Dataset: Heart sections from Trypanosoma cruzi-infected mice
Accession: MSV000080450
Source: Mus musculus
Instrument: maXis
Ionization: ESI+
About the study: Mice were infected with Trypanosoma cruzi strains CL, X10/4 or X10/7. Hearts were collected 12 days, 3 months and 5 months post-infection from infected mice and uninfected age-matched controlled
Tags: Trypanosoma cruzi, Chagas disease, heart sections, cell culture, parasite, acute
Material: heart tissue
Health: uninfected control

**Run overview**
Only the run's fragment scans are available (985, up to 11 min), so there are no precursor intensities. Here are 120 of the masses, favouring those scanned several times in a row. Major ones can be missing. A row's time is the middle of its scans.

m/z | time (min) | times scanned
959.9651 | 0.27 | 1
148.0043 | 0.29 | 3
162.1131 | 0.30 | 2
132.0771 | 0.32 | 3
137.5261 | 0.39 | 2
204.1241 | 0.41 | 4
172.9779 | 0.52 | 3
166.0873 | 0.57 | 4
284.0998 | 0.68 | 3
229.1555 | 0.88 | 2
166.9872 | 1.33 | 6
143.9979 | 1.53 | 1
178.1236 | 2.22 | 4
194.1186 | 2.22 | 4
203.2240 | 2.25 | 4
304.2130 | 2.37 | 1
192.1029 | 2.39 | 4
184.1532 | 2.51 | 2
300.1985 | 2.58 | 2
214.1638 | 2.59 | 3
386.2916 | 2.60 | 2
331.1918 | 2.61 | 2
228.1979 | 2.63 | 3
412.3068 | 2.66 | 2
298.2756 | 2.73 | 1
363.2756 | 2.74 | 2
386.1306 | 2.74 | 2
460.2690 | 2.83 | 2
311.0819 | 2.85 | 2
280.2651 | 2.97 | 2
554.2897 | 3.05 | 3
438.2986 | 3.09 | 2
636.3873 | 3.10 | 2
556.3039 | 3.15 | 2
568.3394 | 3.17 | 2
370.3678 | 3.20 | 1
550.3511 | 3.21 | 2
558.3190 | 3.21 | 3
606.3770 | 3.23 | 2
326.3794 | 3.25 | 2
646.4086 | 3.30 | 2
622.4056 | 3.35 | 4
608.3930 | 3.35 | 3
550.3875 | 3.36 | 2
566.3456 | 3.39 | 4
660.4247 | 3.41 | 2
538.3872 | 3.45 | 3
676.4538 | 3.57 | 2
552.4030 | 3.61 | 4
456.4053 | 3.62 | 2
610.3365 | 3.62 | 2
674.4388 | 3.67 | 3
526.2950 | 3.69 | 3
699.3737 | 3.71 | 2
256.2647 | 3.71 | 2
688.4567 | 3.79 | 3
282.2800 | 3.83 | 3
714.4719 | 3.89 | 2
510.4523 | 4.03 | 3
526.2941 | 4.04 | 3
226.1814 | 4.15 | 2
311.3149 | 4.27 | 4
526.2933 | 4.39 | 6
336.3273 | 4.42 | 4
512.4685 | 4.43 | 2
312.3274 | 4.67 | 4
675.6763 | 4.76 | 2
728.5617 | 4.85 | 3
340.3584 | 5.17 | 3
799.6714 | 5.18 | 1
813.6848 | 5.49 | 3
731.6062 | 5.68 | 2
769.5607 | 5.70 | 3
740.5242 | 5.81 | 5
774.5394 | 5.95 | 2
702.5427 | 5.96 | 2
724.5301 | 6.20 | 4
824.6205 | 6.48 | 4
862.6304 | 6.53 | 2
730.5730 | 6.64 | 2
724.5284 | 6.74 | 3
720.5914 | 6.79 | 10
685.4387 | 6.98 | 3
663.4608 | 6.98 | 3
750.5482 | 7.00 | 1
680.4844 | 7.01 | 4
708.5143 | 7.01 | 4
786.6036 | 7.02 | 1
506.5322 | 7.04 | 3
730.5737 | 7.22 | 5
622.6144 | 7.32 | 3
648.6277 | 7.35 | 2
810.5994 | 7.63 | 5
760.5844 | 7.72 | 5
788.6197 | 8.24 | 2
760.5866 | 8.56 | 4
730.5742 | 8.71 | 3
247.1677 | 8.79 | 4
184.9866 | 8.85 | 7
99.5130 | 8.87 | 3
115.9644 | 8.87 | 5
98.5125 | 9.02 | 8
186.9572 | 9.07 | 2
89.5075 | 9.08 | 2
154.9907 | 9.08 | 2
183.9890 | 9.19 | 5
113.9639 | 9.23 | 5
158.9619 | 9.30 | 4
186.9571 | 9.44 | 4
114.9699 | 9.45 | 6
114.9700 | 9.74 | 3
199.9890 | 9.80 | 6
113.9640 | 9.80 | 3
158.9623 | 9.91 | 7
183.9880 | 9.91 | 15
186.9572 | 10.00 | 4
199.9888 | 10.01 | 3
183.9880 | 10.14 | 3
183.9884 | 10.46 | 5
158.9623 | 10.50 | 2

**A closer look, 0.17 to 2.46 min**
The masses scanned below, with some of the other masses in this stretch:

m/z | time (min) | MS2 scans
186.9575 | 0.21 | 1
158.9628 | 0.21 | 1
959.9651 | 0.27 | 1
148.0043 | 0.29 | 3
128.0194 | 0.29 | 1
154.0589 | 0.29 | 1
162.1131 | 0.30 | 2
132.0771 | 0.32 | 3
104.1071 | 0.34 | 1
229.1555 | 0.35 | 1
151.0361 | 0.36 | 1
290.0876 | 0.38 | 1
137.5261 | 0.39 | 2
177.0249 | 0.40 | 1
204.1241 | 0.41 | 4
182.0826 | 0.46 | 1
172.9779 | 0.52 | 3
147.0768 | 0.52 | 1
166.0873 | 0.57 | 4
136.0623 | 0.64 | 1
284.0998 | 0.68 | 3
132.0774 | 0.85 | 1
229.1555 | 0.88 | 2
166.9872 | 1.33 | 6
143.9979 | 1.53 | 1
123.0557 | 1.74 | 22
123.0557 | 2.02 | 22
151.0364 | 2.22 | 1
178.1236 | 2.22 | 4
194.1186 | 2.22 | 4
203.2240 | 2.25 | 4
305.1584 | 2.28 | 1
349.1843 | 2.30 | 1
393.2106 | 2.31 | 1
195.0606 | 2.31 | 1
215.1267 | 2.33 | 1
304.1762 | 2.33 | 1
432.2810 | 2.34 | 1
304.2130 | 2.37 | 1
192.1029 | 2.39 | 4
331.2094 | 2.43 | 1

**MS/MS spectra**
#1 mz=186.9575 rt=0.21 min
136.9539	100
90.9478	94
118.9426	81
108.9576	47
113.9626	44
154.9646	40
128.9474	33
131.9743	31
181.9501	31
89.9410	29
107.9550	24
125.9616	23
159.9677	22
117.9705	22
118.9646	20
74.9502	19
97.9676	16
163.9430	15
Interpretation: Likely inorganic or metal-containing ion. Confidence 0.80.

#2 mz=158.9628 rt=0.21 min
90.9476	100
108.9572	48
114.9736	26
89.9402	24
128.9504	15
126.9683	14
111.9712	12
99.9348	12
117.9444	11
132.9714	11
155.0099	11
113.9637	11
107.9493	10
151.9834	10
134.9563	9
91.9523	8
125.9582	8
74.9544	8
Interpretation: Likely salt cluster ion. Confidence 0.80.

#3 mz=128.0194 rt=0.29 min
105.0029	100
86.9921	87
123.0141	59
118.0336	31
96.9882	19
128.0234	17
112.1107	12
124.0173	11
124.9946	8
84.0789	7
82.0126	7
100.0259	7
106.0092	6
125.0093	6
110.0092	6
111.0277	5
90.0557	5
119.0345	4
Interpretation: Reads as magnesium adduct ion (MgC3H6NO3+). A better scan would help confirm this. Confidence 0.71.

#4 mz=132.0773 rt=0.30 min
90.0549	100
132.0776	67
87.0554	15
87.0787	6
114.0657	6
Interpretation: Precursor loses CH3NO to 87.0554. [M+H]+ of C4H9N3O2, probably Creatine, CN(CC(=O)O)C(=N)N. A better scan would help confirm this. Confidence 0.78.
Structure candidates for C4H9N3O2 [M+H]+, most likely first: Creatine, CN(CC(=O)O)C(=N)N, p=0.78; none of these, p=0.22

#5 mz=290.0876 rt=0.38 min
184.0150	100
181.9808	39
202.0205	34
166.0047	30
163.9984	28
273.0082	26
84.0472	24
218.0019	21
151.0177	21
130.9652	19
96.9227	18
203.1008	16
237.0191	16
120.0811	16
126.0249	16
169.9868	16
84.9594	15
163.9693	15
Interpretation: Tentative composition C10H13N5NaO4+. Another ion of the same compound would help confirm this.

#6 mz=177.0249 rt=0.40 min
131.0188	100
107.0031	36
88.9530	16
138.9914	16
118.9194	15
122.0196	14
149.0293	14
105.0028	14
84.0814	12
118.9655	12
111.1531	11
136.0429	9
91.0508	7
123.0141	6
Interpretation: Precursor loses CO to 149.0293, CH2O2 to 131.0188.

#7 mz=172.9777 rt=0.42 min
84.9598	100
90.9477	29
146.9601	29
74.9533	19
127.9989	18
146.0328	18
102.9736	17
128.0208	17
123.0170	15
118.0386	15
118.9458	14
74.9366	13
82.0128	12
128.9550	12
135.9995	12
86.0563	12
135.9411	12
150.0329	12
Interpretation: Precursor loses 3 H2O to 118.9458.

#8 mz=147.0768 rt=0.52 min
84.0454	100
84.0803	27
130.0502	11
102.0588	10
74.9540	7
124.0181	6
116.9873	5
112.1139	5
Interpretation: Precursor loses NH3 to 130.0502. Assigned ions: 130.0502 C5H8NO3+, 84.0454 C4H6NO+. [M+H]+ of C5H10N2O3, probably Glutamine, NC(=O)CCC(N)C(=O)O. Confidence 0.87. Class: Carboxylic acids and derivatives.
Structure candidates for C5H10N2O3 [M+H]+, most likely first: Glutamine, NC(=O)CCC(N)C(=O)O, p=0.87; none of these, p=0.13

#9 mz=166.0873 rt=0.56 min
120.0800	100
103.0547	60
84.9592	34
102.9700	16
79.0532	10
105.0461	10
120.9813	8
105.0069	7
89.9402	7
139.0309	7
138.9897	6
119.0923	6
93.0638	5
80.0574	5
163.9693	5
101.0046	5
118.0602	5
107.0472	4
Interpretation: [M+H]+ of C9H11NO2, probably Phenylalanine, NC(Cc1ccccc1)C(=O)O. A better scan would help confirm this. Confidence 0.82.
Structure candidates for C9H11NO2 [M+H]+, most likely first: Phenylalanine, NC(Cc1ccccc1)C(=O)O, p=0.82; none of these, p=0.18

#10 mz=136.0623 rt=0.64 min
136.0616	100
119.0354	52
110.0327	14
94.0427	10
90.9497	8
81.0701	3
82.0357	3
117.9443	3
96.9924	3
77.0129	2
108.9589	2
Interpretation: Precursor loses NH3 to 119.0354. Composition C5H6N5+; not identified further. A better scan would help confirm this. Confidence 0.98.

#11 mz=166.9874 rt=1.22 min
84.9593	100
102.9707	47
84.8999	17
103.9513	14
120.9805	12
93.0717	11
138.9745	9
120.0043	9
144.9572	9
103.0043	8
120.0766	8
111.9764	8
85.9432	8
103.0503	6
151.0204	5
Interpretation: Likely inorganic or metal-containing ion. Confidence 0.80.

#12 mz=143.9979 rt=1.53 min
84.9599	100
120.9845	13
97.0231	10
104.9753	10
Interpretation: Likely inorganic or metal-containing ion. A better scan would help confirm this. Confidence 0.74.

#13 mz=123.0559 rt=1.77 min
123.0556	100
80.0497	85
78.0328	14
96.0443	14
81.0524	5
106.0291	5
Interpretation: Assigned product ions: 106.0291 C6H4NO+, 96.0443 C5H6NO+, 80.0497 C5H6N+, 78.0328 C5H4N+. C6H6N2O, seen as [M+H]+; assigned to Nicotinamide, NC(=O)c1cccnc1. Confidence 0.91.
Structure candidates for C6H6N2O [M+H]+, most likely first: Nicotinamide, NC(=O)c1cccnc1, p=0.91; none of these, p=0.09

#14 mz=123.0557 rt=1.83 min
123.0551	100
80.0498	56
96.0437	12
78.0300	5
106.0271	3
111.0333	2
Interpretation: Peaks explained: 106.0271 C6H4NO+, 96.0437 C5H6NO+, 80.0498 C5H6N+. C6H6N2O, seen as [M+H]+; assigned to Nicotinamide, NC(=O)c1cccnc1. Confidence 0.90.
Structure candidates for C6H6N2O [M+H]+, most likely first: Nicotinamide, NC(=O)c1cccnc1, p=0.90; none of these, p=0.10

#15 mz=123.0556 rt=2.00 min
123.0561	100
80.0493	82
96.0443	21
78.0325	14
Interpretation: Peaks explained: 96.0443 C5H6NO+, 80.0493 C5H6N+, 78.0325 C5H4N+. C6H6N2O, seen as [M+H]+; assigned to Nicotinamide, NC(=O)c1cccnc1. Confidence 0.91.
Structure candidates for C6H6N2O [M+H]+, most likely first: Nicotinamide, NC(=O)c1cccnc1, p=0.91; none of these, p=0.09

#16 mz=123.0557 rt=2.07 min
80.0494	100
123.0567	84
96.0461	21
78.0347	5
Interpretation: Peaks explained: 96.0461 C5H6NO+, 80.0494 C5H6N+, 78.0347 C5H4N+. C6H6N2O, seen as [M+H]+; assigned to Nicotinamide, NC(=O)c1cccnc1. Confidence 0.90.
Structure candidates for C6H6N2O [M+H]+, most likely first: Nicotinamide, NC(=O)c1cccnc1, p=0.90; none of these, p=0.10

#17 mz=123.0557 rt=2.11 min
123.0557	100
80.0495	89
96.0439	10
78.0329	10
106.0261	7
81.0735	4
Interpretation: Fragment formulas: 96.0439 C5H6NO+, 80.0495 C5H6N+. C6H6N2O, seen as [M+H]+; assigned to Nicotinamide, NC(=O)c1cccnc1. Confidence 0.90.
Structure candidates for C6H6N2O [M+H]+, most likely first: Nicotinamide, NC(=O)c1cccnc1, p=0.90; none of these, p=0.10

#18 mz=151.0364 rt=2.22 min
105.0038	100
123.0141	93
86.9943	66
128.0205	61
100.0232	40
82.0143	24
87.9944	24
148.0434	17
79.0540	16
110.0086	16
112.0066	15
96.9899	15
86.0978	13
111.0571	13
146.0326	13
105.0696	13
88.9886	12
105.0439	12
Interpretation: Unknown.

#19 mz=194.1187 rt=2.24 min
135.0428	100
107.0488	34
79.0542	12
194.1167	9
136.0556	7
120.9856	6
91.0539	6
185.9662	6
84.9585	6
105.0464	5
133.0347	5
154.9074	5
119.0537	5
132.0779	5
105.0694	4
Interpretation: Composition C11H16NO2+; not identified further. A better scan would help confirm this. Confidence 0.98.

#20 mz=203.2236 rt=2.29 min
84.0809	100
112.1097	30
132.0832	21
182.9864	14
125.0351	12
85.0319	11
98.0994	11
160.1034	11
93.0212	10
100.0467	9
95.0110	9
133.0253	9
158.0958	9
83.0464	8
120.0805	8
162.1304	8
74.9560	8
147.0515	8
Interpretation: [M+H]+ of C10H26N4; best candidate, uncertain: Spermine, NCCCNCCCCNCCCN. Some main peaks are unassigned, so the spectrum may be mixed.

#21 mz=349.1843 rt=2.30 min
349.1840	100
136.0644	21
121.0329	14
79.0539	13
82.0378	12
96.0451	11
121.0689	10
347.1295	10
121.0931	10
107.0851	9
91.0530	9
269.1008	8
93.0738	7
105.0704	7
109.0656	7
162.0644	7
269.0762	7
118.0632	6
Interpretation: No confident match or formula.

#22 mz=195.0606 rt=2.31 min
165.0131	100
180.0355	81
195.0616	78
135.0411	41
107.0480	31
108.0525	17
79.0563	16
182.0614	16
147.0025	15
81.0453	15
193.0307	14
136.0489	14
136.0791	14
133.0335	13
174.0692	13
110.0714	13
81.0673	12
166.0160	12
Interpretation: Precursor loses C2H4O2 to 135.0411. Fragments with one fitting formula: 79.0563 C6H7+. Tentative formulas, best first: C7H16O2PS+ 0.32.

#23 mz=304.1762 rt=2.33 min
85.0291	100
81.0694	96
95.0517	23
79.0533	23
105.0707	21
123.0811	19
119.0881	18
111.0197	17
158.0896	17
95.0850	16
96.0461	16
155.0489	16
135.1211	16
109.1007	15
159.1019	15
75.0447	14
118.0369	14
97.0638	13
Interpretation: Fragments with one fitting formula: 85.0291 C4H5O2+, 75.0447 C3H7O2+.

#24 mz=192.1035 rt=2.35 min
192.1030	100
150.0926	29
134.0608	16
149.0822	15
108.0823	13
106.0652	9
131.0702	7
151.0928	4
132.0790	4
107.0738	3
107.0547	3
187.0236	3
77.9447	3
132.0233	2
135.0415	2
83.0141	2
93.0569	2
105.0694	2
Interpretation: Fragment formulas: 150.0926 C9H12NO+, 134.0608 C8H8NO+. Composition C11H14NO2+; not identified further. Confidence 1.00.

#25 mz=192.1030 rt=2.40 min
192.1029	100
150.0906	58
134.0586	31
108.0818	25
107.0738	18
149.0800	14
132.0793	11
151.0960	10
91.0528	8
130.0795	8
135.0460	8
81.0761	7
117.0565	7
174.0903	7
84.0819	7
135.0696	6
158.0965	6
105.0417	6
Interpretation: Assigned ions: 150.0906 C9H12NO+, 134.0586 C8H8NO+. Composition C11H14NO2+; not identified further. Confidence 1.00.

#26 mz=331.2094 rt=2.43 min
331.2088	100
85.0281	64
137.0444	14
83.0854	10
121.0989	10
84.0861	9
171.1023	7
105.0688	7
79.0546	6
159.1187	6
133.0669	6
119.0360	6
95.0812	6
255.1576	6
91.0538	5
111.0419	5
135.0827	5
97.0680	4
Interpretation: Tentative composition C17H31O6+. This spectrum alone may not be enough to confirm it. Confidence 0.57.

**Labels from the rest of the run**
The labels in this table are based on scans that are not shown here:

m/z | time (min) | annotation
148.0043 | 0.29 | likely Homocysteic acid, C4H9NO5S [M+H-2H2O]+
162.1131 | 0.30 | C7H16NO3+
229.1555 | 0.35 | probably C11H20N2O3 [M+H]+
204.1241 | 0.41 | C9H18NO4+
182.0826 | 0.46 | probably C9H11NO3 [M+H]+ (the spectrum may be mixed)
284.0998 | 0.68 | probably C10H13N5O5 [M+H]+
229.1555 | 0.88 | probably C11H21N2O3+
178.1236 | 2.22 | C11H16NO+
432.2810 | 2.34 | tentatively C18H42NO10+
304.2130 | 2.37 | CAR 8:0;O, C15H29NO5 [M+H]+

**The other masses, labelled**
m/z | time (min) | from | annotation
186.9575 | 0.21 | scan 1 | probably an inorganic or metal-containing ion
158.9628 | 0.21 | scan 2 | probably a salt cluster ion
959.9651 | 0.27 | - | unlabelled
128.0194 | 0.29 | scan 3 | probably a magnesium adduct ion
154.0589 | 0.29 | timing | probably [M+Na]+ of the molecule that gives 132.0771 (likely Creatine)
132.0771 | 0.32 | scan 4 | likely Creatine, C4H9N3O2 [M+H]+
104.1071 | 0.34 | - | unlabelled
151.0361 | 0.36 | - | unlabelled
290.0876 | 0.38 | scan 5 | tentatively C10H13N5NaO4+
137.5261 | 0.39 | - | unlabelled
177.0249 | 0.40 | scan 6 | unlabelled
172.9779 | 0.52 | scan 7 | unlabelled
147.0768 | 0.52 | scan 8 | likely Glutamine, C5H10N2O3 [M+H]+
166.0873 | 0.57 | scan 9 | likely Phenylalanine, C9H11NO2 [M+H]+
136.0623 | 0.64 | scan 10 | probably C5H6N5+
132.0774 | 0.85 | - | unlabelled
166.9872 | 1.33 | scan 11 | probably an inorganic or metal-containing ion
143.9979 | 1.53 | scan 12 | probably an inorganic or metal-containing ion
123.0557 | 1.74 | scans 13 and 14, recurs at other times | Nicotinamide, C6H6N2O [M+H]+ (perhaps background, or a peak's tail)
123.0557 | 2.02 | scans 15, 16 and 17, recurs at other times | Nicotinamide, C6H6N2O [M+H]+ (perhaps background, or a peak's tail)
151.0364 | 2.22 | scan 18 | unlabelled
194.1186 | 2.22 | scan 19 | probably C11H16NO2+
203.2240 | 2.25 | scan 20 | tentatively Spermine, C10H26N4 [M+H]+ (the spectrum may be mixed)
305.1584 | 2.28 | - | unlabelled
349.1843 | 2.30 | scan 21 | unlabelled
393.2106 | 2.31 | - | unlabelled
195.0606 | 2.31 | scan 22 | unlabelled
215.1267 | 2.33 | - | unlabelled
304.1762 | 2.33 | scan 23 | unlabelled
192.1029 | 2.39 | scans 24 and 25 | C11H14NO2+
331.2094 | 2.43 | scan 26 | tentatively C17H31O6+

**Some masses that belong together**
- At 0.32 min, 2 masses probably come from one molecule, likely Creatine (C4H9N3O2): 132.0771 [M+H]+ and 154.0589 [M+Na]+.